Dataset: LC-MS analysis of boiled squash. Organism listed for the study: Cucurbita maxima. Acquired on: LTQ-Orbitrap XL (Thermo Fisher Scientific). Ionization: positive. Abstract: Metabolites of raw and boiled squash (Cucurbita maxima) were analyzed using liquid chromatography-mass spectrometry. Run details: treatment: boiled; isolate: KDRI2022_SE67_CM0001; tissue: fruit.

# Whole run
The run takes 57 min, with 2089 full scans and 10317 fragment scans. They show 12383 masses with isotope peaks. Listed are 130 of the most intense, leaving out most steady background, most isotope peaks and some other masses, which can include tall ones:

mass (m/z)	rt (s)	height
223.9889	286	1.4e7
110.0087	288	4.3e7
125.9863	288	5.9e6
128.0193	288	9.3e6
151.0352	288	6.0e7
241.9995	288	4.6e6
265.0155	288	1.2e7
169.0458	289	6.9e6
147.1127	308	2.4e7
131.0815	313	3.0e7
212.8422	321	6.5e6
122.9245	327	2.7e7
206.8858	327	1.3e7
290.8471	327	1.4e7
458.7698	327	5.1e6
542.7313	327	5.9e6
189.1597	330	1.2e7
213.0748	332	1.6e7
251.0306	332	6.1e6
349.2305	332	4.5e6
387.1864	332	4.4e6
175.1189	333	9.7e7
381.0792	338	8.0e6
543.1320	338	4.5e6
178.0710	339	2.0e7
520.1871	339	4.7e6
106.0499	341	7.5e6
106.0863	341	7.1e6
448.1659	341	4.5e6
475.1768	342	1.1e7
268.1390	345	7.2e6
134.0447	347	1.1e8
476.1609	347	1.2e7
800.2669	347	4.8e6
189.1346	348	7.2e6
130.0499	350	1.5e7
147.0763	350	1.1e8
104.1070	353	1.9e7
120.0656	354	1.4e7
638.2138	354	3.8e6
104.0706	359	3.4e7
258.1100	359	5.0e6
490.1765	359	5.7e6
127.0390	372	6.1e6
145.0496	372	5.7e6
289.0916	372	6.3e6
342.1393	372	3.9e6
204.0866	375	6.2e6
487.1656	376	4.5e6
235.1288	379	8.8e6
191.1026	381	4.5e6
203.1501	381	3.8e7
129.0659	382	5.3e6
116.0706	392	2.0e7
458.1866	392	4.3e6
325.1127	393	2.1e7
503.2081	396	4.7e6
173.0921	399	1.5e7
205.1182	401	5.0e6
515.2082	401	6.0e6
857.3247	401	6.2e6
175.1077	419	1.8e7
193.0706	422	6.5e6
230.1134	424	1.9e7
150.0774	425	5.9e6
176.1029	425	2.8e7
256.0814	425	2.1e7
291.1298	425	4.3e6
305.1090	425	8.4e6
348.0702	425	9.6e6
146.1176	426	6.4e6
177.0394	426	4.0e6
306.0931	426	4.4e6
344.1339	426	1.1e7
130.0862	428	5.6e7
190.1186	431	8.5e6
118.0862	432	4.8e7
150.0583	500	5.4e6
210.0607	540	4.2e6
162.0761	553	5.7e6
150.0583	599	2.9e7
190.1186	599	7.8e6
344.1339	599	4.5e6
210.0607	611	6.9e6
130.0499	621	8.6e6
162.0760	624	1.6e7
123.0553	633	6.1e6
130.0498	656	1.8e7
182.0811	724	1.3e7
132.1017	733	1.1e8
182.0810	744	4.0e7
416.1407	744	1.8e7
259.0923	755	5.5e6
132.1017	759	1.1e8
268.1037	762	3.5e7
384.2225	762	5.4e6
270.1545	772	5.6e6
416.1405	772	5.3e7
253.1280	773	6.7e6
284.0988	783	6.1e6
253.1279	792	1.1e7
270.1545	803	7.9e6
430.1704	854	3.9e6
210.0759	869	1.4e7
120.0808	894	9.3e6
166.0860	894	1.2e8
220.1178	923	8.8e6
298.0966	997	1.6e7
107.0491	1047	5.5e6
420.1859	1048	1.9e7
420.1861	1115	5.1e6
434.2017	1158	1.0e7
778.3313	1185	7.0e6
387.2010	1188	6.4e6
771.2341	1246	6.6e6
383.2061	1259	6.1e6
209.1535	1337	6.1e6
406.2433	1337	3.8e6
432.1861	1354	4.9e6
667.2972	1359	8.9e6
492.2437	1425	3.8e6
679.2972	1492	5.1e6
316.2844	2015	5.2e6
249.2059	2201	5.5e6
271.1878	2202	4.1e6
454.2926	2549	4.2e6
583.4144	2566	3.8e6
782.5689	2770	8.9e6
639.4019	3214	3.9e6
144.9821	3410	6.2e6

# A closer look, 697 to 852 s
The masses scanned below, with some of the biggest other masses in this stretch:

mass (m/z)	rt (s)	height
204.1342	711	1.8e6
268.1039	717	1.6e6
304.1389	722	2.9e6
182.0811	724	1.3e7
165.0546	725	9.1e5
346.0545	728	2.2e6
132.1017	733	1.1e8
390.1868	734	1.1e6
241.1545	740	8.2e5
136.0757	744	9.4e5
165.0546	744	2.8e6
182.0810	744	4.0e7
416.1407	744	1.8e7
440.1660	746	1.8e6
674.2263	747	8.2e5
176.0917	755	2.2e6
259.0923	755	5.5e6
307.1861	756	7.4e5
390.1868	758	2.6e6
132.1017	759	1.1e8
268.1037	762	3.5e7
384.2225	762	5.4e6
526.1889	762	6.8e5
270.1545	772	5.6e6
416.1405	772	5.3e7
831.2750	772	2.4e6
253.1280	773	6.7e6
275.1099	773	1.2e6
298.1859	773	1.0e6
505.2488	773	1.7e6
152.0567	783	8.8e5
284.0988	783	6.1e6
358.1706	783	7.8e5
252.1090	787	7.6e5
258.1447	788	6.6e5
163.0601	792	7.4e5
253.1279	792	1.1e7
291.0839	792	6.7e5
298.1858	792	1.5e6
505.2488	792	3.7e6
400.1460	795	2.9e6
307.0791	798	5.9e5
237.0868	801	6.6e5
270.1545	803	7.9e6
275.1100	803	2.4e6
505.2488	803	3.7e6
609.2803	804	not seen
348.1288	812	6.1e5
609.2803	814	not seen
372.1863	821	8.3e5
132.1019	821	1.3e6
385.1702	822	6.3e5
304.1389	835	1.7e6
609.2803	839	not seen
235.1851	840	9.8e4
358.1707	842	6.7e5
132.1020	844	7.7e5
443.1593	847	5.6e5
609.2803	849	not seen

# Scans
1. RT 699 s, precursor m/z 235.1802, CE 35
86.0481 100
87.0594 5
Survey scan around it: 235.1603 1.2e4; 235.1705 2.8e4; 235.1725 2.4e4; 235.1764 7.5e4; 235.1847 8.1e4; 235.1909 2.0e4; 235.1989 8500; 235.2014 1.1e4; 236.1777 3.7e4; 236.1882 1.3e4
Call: Best ion formula, uncertain: C14H23N2O+. Confidence 0.67.

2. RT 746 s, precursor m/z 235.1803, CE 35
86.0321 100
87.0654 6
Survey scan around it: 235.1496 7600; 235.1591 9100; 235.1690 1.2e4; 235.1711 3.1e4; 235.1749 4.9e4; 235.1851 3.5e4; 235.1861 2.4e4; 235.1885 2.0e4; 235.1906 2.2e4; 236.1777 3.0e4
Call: Best ion formula, uncertain: C14H23N2O+. Much of the strong signal is not assigned to this ion.

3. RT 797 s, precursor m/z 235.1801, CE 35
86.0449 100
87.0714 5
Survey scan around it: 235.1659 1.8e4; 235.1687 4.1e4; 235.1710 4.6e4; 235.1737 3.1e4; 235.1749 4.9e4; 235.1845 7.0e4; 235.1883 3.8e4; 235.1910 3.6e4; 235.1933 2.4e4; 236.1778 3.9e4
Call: Best ion formula, uncertain: C14H23N2O+. Much of the strong signal is not assigned to this ion.

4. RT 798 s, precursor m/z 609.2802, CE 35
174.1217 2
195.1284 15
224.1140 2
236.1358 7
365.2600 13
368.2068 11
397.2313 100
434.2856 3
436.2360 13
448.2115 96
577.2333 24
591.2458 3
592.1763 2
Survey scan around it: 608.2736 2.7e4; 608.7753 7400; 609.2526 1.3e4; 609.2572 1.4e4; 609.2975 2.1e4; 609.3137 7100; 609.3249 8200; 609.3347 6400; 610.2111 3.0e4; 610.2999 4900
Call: [M+H]+ of C33H40N2O9; best candidate, uncertain: Reserpine, COC(=O)C1C2CC3c4[nH]c5cc(OC)ccc5c4CCN3CC2CC(OC(=O)c2cc(OC)c(OC)c(OC)c2)C1OC. This scan alone may not settle the call. Confidence 0.56.
Candidates for C33H40N2O9 [M+H]+, with the chance of each:
Reserpine, COC(=O)C1C2CC3c4[nH]c5cc(OC)ccc5c4CCN3CC2CC(OC(=O)c2cc(OC)c(OC)c(OC)c2)C1OC 0.56
Methoserpidine, COC(=O)C1C2CC3c4[nH]c5ccc(OC)cc5c4CCN3CC2CC(OC(=O)c2cc(OC)c(OC)c(OC)c2)C1OC 0.11
none of these 0.33
Peak formulas, by exact mass:
448.2115 = C27H30NO5+
368.2068 = C19H30NO6+
365.2600 = C24H33N2O+

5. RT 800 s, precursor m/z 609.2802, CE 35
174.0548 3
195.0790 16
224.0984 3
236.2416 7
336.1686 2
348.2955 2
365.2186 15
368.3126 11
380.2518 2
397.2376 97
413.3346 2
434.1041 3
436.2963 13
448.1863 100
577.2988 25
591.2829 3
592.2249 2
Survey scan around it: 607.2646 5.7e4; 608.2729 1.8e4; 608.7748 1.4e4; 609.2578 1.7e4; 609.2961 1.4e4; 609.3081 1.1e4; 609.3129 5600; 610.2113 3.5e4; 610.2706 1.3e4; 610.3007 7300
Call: [M+H]+ of C33H40N2O9; best candidate, uncertain: Reserpine, COC(=O)C1C2CC3c4[nH]c5cc(OC)ccc5c4CCN3CC2CC(OC(=O)c2cc(OC)c(OC)c(OC)c2)C1OC. This scan alone may not settle the call. Confidence 0.51.
Candidates for C33H40N2O9 [M+H]+, with the chance of each:
Reserpine, COC(=O)C1C2CC3c4[nH]c5cc(OC)ccc5c4CCN3CC2CC(OC(=O)c2cc(OC)c(OC)c(OC)c2)C1OC 0.51
Methoserpidine, COC(=O)C1C2CC3c4[nH]c5ccc(OC)cc5c4CCN3CC2CC(OC(=O)c2cc(OC)c(OC)c(OC)c2)C1OC 0.10
none of these 0.39
Peak formulas, by exact mass:
397.2376 = C25H33O4+
365.2186 = C17H33O8+
195.0790 = C14H11O+

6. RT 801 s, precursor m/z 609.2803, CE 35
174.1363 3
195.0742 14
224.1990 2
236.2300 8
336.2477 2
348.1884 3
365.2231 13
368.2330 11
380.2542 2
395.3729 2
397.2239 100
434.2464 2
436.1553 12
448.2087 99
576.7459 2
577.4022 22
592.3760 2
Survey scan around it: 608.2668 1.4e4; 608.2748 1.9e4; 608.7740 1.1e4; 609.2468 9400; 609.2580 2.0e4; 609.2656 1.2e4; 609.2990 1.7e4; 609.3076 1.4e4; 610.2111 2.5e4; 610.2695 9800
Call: [M+H]+ of C33H40N2O9; best candidate, uncertain: Reserpine, COC(=O)C1C2CC3c4[nH]c5cc(OC)ccc5c4CCN3CC2CC(OC(=O)c2cc(OC)c(OC)c(OC)c2)C1OC. This scan alone may not settle the call. Confidence 0.52.
Candidates for C33H40N2O9 [M+H]+, with the chance of each:
Reserpine, COC(=O)C1C2CC3c4[nH]c5cc(OC)ccc5c4CCN3CC2CC(OC(=O)c2cc(OC)c(OC)c(OC)c2)C1OC 0.52
Methoserpidine, COC(=O)C1C2CC3c4[nH]c5ccc(OC)cc5c4CCN3CC2CC(OC(=O)c2cc(OC)c(OC)c(OC)c2)C1OC 0.21
none of these 0.27

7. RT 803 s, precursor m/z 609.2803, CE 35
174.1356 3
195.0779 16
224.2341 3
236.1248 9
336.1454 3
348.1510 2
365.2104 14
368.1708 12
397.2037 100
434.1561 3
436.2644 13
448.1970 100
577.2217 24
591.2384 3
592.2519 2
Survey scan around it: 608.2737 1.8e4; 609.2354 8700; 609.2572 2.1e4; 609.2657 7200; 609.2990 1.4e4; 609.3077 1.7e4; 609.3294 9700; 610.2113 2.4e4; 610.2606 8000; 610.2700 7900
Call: [M+H]+ of C33H40N2O9; best candidate, uncertain: Reserpine, COC(=O)C1C2CC3c4[nH]c5cc(OC)ccc5c4CCN3CC2CC(OC(=O)c2cc(OC)c(OC)c(OC)c2)C1OC. Confidence 0.54.
Candidates for C33H40N2O9 [M+H]+, with the chance of each:
Reserpine, COC(=O)C1C2CC3c4[nH]c5cc(OC)ccc5c4CCN3CC2CC(OC(=O)c2cc(OC)c(OC)c(OC)c2)C1OC 0.54
Methoserpidine, COC(=O)C1C2CC3c4[nH]c5ccc(OC)cc5c4CCN3CC2CC(OC(=O)c2cc(OC)c(OC)c(OC)c2)C1OC 0.17
none of these 0.29
Peak formulas, by exact mass:
448.1970 = C23H30NO8+
436.2644 = C31H34NO+
368.1708 = C18H26NO7+
195.0779 = C9H11N2O3+

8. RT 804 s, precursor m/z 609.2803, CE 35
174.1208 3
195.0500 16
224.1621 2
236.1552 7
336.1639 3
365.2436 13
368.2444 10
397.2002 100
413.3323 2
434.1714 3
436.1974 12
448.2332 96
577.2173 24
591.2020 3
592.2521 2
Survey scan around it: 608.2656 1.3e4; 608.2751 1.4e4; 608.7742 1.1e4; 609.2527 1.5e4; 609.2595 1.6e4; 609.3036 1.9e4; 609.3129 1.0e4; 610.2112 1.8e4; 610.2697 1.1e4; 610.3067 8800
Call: [M+H]+ of C33H40N2O9; best candidate, uncertain: Reserpine, COC(=O)C1C2CC3c4[nH]c5cc(OC)ccc5c4CCN3CC2CC(OC(=O)c2cc(OC)c(OC)c(OC)c2)C1OC. This scan alone may not settle the call. Confidence 0.58.
Candidates for C33H40N2O9 [M+H]+, with the chance of each:
Reserpine, COC(=O)C1C2CC3c4[nH]c5cc(OC)ccc5c4CCN3CC2CC(OC(=O)c2cc(OC)c(OC)c(OC)c2)C1OC 0.58
Methoserpidine, COC(=O)C1C2CC3c4[nH]c5ccc(OC)cc5c4CCN3CC2CC(OC(=O)c2cc(OC)c(OC)c(OC)c2)C1OC 0.10
none of these 0.32
Peak formulas, by exact mass:
448.2332 = C24H34NO7+
436.1974 = C22H30NO8+
368.2444 = C20H34NO5+
365.2436 = C20H33N2O4+
195.0500 = C6H11O7+

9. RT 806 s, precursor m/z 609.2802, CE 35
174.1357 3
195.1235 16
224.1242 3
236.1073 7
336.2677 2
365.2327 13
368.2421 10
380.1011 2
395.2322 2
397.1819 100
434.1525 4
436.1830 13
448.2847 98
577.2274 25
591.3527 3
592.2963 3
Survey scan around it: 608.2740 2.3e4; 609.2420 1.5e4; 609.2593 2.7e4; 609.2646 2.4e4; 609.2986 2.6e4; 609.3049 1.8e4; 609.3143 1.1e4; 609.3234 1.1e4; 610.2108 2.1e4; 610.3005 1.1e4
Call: [M+H]+ of C33H40N2O9; best candidate, uncertain: Reserpine, COC(=O)C1C2CC3c4[nH]c5cc(OC)ccc5c4CCN3CC2CC(OC(=O)c2cc(OC)c(OC)c(OC)c2)C1OC. This scan alone may not settle the call. Confidence 0.58.
Candidates for C33H40N2O9 [M+H]+, with the chance of each:
Reserpine, COC(=O)C1C2CC3c4[nH]c5cc(OC)ccc5c4CCN3CC2CC(OC(=O)c2cc(OC)c(OC)c(OC)c2)C1OC 0.58
Methoserpidine, COC(=O)C1C2CC3c4[nH]c5ccc(OC)cc5c4CCN3CC2CC(OC(=O)c2cc(OC)c(OC)c(OC)c2)C1OC 0.10
none of these 0.32
Peak formulas, by exact mass:
448.2847 = C29H38NO3+
368.2421 = C20H34NO5+
365.2327 = C21H33O5+
236.1073 = C16H14NO+
195.1235 = C8H19O5+

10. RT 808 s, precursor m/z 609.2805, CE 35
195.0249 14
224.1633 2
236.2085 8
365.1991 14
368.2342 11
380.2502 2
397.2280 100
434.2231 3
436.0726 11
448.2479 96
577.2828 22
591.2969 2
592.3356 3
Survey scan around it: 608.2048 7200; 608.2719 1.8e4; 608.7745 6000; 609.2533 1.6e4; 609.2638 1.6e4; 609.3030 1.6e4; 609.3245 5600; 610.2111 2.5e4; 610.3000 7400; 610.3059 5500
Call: [M+H]+ of C33H40N2O9, probably Reserpine, COC(=O)C1C2CC3c4[nH]c5cc(OC)ccc5c4CCN3CC2CC(OC(=O)c2cc(OC)c(OC)c(OC)c2)C1OC. This scan alone may not settle the call. Confidence 0.88.
Candidates for C33H40N2O9 [M+H]+, with the chance of each:
Reserpine, COC(=O)C1C2CC3c4[nH]c5cc(OC)ccc5c4CCN3CC2CC(OC(=O)c2cc(OC)c(OC)c(OC)c2)C1OC 0.88
none of these 0.12
Peak formulas, by exact mass:
448.2479 = C28H34NO4+
397.2280 = C27H29N2O+
195.0249 = C4H7N2O7+

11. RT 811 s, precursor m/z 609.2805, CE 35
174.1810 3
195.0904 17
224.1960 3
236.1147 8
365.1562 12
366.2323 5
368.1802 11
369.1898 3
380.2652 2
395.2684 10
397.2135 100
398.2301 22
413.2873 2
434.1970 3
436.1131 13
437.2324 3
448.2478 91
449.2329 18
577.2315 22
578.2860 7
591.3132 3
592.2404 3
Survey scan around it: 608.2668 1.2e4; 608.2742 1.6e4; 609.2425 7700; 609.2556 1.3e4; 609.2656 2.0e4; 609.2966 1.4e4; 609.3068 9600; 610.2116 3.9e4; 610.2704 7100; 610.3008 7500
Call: [M+H]+ of C33H40N2O9; best candidate, uncertain: Reserpine, COC(=O)C1C2CC3c4[nH]c5cc(OC)ccc5c4CCN3CC2CC(OC(=O)c2cc(OC)c(OC)c(OC)c2)C1OC. Confidence 0.56.
Candidates for C33H40N2O9 [M+H]+, with the chance of each:
Reserpine, COC(=O)C1C2CC3c4[nH]c5cc(OC)ccc5c4CCN3CC2CC(OC(=O)c2cc(OC)c(OC)c(OC)c2)C1OC 0.56
Methoserpidine, COC(=O)C1C2CC3c4[nH]c5ccc(OC)cc5c4CCN3CC2CC(OC(=O)c2cc(OC)c(OC)c(OC)c2)C1OC 0.07
none of these 0.37
Peak formulas, by exact mass:
449.2329 = C28H33O5+
448.2478 = C28H34NO4+
395.2684 = C25H35N2O2+
236.1147 = C9H18NO6+
195.0904 = C13H11N2+

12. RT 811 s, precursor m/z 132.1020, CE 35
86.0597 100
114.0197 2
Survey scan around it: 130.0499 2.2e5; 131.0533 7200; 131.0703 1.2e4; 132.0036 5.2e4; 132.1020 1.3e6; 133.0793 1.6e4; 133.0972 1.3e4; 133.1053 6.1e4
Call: Composition C6H14NO2+; not identified further. Confidence 0.98.
Peak formulas, by exact mass:
86.0597 = C4H8NO+ (C2H6O lost)

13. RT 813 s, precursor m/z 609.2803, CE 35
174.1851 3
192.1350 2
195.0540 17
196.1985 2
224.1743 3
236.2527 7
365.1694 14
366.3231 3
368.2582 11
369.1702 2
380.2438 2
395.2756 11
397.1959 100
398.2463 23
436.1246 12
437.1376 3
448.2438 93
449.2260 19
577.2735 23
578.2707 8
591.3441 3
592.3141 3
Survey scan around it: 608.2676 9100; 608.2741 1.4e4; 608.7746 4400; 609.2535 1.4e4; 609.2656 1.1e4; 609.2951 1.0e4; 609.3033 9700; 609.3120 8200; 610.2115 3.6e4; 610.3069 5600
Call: [M+H]+ of C33H40N2O9; best candidate, uncertain: Reserpine, COC(=O)C1C2CC3c4[nH]c5cc(OC)ccc5c4CCN3CC2CC(OC(=O)c2cc(OC)c(OC)c(OC)c2)C1OC. This scan alone may not settle the call. Confidence 0.58.
Candidates for C33H40N2O9 [M+H]+, with the chance of each:
Reserpine, COC(=O)C1C2CC3c4[nH]c5cc(OC)ccc5c4CCN3CC2CC(OC(=O)c2cc(OC)c(OC)c(OC)c2)C1OC 0.58
Methoserpidine, COC(=O)C1C2CC3c4[nH]c5ccc(OC)cc5c4CCN3CC2CC(OC(=O)c2cc(OC)c(OC)c(OC)c2)C1OC 0.10
none of these 0.32
Peak formulas, by exact mass:
398.2463 = C28H32NO+
368.2582 = C24H34NO2+
365.1694 = C18H25N2O6+
195.0540 = C12H7N2O+

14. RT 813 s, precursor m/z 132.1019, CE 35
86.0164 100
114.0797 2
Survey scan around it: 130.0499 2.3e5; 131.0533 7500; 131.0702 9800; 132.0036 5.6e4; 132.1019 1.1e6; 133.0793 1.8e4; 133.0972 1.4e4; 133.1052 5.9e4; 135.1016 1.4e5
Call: Best ion formula, uncertain: C6H14NO2+. Much of the strong signal is not assigned to this ion.

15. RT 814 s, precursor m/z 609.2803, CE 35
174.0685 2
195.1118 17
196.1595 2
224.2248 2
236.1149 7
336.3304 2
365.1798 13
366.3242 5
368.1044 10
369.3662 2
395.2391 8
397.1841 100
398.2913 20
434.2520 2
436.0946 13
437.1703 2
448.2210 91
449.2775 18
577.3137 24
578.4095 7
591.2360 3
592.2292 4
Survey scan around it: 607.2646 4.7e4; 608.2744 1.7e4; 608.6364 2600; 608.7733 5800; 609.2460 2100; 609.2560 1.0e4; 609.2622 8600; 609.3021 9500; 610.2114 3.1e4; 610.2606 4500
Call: [M+H]+ of C33H40N2O9; probably Reserpine, COC(=O)C1C2CC3c4[nH]c5cc(OC)ccc5c4CCN3CC2CC(OC(=O)c2cc(OC)c(OC)c(OC)c2)C1OC or a near isomer. This scan alone may not settle the call. Confidence 0.74.
Candidates for C33H40N2O9 [M+H]+, with the chance of each:
Reserpine, COC(=O)C1C2CC3c4[nH]c5cc(OC)ccc5c4CCN3CC2CC(OC(=O)c2cc(OC)c(OC)c(OC)c2)C1OC 0.40
Methoserpidine, COC(=O)C1C2CC3c4[nH]c5ccc(OC)cc5c4CCN3CC2CC(OC(=O)c2cc(OC)c(OC)c(OC)c2)C1OC 0.12
none of these 0.48
Peak formulas, by exact mass:
449.2775 = C28H37N2O3+
397.1841 = C20H29O8+
365.1798 = C16H29O9+
195.1118 = C10H15N2O2+

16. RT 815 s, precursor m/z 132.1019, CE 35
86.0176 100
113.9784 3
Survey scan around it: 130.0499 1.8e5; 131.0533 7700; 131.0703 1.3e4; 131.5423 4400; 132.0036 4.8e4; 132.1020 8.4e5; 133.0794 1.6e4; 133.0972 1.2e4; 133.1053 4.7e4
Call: Best ion formula, uncertain: C6H14NO2+. Much of the strong signal is not assigned to this ion.

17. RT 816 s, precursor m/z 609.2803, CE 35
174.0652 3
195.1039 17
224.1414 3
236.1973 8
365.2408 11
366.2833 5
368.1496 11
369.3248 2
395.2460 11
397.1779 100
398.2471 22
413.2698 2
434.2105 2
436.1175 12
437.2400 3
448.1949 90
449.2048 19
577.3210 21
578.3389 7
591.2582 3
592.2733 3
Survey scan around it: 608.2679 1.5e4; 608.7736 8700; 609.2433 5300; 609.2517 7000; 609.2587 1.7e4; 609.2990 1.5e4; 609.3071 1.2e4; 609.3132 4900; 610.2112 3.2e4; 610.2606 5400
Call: [M+H]+ of C33H40N2O9; best candidate, uncertain: Reserpine, COC(=O)C1C2CC3c4[nH]c5cc(OC)ccc5c4CCN3CC2CC(OC(=O)c2cc(OC)c(OC)c(OC)c2)C1OC. This scan alone may not settle the call. Confidence 0.56.
Candidates for C33H40N2O9 [M+H]+, with the chance of each:
Reserpine, COC(=O)C1C2CC3c4[nH]c5cc(OC)ccc5c4CCN3CC2CC(OC(=O)c2cc(OC)c(OC)c(OC)c2)C1OC 0.56
Methoserpidine, COC(=O)C1C2CC3c4[nH]c5ccc(OC)cc5c4CCN3CC2CC(OC(=O)c2cc(OC)c(OC)c(OC)c2)C1OC 0.12
none of these 0.32
Peak formulas, by exact mass:
449.2048 = C26H29N2O5+
398.2471 = C28H32NO+
368.1496 = C21H22NO5+

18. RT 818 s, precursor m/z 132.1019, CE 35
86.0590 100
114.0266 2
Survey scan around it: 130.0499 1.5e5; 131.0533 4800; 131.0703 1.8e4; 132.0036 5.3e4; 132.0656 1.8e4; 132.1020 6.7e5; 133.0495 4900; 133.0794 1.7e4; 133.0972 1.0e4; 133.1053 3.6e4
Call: Composition C6H14NO2+; not identified further. Confidence 0.91.
Peak formulas, by exact mass:
86.0590 = C4H8NO+ (C2H6O lost)

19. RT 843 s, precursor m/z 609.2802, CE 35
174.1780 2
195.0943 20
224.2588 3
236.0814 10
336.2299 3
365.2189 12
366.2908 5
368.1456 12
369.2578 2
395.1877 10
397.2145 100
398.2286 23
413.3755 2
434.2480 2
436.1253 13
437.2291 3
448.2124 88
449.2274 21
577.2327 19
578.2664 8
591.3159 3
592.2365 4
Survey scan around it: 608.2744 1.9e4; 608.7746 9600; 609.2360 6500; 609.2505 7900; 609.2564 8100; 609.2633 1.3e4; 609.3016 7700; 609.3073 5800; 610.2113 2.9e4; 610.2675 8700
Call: [M+H]+ of C33H40N2O9; best candidate, uncertain: Reserpine, COC(=O)C1C2CC3c4[nH]c5cc(OC)ccc5c4CCN3CC2CC(OC(=O)c2cc(OC)c(OC)c(OC)c2)C1OC. Confidence 0.56.
Candidates for C33H40N2O9 [M+H]+, with the chance of each:
Reserpine, COC(=O)C1C2CC3c4[nH]c5cc(OC)ccc5c4CCN3CC2CC(OC(=O)c2cc(OC)c(OC)c(OC)c2)C1OC 0.56
Methoserpidine, COC(=O)C1C2CC3c4[nH]c5ccc(OC)cc5c4CCN3CC2CC(OC(=O)c2cc(OC)c(OC)c(OC)c2)C1OC 0.07
none of these 0.37
Peak formulas, by exact mass:
449.2274 = C23H33N2O7+
448.2124 = C27H30NO5+

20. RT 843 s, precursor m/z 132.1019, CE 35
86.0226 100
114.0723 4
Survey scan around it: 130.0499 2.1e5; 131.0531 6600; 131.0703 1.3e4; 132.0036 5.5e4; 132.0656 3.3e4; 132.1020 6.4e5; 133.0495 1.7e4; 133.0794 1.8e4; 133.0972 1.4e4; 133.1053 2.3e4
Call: Best ion formula, uncertain: C6H14NO2+. Much of the strong signal is not assigned to this ion.

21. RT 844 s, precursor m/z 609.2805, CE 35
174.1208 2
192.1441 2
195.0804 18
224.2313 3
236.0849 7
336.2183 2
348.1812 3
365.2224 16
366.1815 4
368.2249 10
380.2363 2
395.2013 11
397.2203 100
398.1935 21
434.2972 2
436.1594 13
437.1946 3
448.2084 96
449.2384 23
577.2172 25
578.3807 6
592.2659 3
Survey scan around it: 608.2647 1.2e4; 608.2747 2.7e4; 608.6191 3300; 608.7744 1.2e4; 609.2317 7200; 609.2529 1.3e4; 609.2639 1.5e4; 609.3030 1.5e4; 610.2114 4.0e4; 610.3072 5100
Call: [M+H]+ of C33H40N2O9, probably Reserpine, COC(=O)C1C2CC3c4[nH]c5cc(OC)ccc5c4CCN3CC2CC(OC(=O)c2cc(OC)c(OC)c(OC)c2)C1OC. Confidence 0.85. Class: Yohimbine alkaloids. This scan alone may not settle the call.
Candidates for C33H40N2O9 [M+H]+, with the chance of each:
Reserpine, COC(=O)C1C2CC3c4[nH]c5cc(OC)ccc5c4CCN3CC2CC(OC(=O)c2cc(OC)c(OC)c(OC)c2)C1OC 0.85
Methoserpidine, COC(=O)C1C2CC3c4[nH]c5ccc(OC)cc5c4CCN3CC2CC(OC(=O)c2cc(OC)c(OC)c(OC)c2)C1OC 0.05
none of these 0.10
Peak formulas, by exact mass:
436.1594 = C21H26NO9+
365.2224 = C23H29N2O2+
195.0804 = C14H11O+

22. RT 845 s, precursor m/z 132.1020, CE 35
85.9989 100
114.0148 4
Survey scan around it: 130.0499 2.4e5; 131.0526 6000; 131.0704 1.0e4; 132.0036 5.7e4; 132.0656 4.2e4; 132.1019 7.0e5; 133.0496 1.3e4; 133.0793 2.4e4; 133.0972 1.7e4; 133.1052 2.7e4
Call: Best ion formula, uncertain: C6H14NO2+. Much of the strong signal is not assigned to this ion.

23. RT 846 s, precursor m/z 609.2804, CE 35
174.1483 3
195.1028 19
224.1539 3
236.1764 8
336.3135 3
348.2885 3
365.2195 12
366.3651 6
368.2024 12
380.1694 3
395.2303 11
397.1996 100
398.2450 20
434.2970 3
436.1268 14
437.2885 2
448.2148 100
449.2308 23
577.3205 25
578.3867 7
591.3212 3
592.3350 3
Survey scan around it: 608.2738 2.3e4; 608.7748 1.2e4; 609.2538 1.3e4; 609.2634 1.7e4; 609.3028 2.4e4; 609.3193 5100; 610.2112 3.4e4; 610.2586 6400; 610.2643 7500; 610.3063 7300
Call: [M+H]+ of C33H40N2O9; best candidate, uncertain: Reserpine, COC(=O)C1C2CC3c4[nH]c5cc(OC)ccc5c4CCN3CC2CC(OC(=O)c2cc(OC)c(OC)c(OC)c2)C1OC. This scan alone may not settle the call. Confidence 0.51.
Candidates for C33H40N2O9 [M+H]+, with the chance of each:
Reserpine, COC(=O)C1C2CC3c4[nH]c5cc(OC)ccc5c4CCN3CC2CC(OC(=O)c2cc(OC)c(OC)c(OC)c2)C1OC 0.51
Methoserpidine, COC(=O)C1C2CC3c4[nH]c5ccc(OC)cc5c4CCN3CC2CC(OC(=O)c2cc(OC)c(OC)c(OC)c2)C1OC 0.22
none of these 0.27
Peak formulas, by exact mass:
368.2024 = C26H26NO+
195.1028 = C11H15O3+

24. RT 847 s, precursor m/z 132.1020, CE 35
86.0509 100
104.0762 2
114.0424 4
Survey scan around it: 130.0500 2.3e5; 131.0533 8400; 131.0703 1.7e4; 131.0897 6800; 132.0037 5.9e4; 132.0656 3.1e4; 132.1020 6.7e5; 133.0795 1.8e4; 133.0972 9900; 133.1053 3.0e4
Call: Best ion formula, uncertain: C6H14NO2+. This scan alone may not settle the call. Much of the strong signal is not assigned to this ion.

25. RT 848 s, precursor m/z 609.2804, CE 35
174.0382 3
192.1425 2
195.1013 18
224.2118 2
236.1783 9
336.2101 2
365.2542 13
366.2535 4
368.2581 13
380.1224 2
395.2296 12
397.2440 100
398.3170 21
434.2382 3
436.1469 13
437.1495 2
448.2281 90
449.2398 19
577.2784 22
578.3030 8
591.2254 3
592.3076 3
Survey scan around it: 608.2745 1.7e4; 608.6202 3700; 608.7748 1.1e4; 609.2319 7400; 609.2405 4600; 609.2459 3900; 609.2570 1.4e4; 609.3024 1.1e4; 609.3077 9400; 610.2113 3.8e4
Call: Best ion formula, uncertain: C33H41N2O9+. This scan alone may not settle the call.

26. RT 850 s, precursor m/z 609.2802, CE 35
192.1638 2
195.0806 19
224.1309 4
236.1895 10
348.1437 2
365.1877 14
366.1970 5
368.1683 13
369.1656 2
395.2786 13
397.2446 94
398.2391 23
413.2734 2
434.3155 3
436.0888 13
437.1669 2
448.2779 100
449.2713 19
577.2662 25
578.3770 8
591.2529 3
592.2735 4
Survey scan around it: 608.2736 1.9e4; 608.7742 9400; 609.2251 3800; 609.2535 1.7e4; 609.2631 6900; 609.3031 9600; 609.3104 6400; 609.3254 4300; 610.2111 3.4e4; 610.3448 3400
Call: Best ion formula, uncertain: C33H41N2O9+. This scan alone may not settle the call.

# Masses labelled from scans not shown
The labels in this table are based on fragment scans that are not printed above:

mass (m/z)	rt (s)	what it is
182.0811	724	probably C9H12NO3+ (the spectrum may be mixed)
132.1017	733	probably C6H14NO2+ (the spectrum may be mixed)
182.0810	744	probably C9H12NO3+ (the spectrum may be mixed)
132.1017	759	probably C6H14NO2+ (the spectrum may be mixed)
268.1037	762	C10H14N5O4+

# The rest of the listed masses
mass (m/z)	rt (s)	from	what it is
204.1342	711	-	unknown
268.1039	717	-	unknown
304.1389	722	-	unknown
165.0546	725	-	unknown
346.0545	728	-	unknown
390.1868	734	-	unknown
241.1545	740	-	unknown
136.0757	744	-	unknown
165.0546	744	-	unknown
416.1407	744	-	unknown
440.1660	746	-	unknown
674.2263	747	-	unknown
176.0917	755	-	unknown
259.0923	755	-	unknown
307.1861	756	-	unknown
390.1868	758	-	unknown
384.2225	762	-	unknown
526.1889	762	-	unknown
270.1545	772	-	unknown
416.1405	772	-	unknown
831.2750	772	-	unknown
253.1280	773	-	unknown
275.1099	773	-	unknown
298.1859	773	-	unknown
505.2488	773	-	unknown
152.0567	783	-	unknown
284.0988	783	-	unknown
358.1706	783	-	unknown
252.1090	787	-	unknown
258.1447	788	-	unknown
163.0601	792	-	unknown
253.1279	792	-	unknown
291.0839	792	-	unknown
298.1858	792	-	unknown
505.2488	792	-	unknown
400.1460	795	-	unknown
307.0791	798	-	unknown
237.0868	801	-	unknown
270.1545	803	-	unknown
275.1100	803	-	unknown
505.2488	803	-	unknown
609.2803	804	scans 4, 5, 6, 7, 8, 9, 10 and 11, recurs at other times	likely Reserpine, C33H40N2O9 [M+H]+, often an added standard (not in the survey scan, so doubtful) (perhaps background, or a peak's tail)
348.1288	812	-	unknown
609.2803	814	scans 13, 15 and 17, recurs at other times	likely Reserpine or an isomer, C33H40N2O9 [M+H]+, often an added standard (not in the survey scan, so doubtful) (perhaps background, or a peak's tail)
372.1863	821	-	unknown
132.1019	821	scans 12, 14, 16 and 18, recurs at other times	C6H14NO2+ (perhaps background, or a peak's tail)
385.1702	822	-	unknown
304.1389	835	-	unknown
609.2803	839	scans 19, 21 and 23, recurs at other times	likely Reserpine, C33H40N2O9 [M+H]+, often an added standard (not in the survey scan, so doubtful) (perhaps background, or a peak's tail)
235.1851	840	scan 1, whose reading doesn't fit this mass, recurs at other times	unknown (perhaps background, or a peak's tail)
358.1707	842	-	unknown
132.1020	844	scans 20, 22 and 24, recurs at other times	tentatively C6H14NO2+ (the spectrum may be mixed) (perhaps background, or a peak's tail)
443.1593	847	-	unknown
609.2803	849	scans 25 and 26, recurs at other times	tentatively C33H41N2O9+ (not in the survey scan, so doubtful) (perhaps background, or a peak's tail)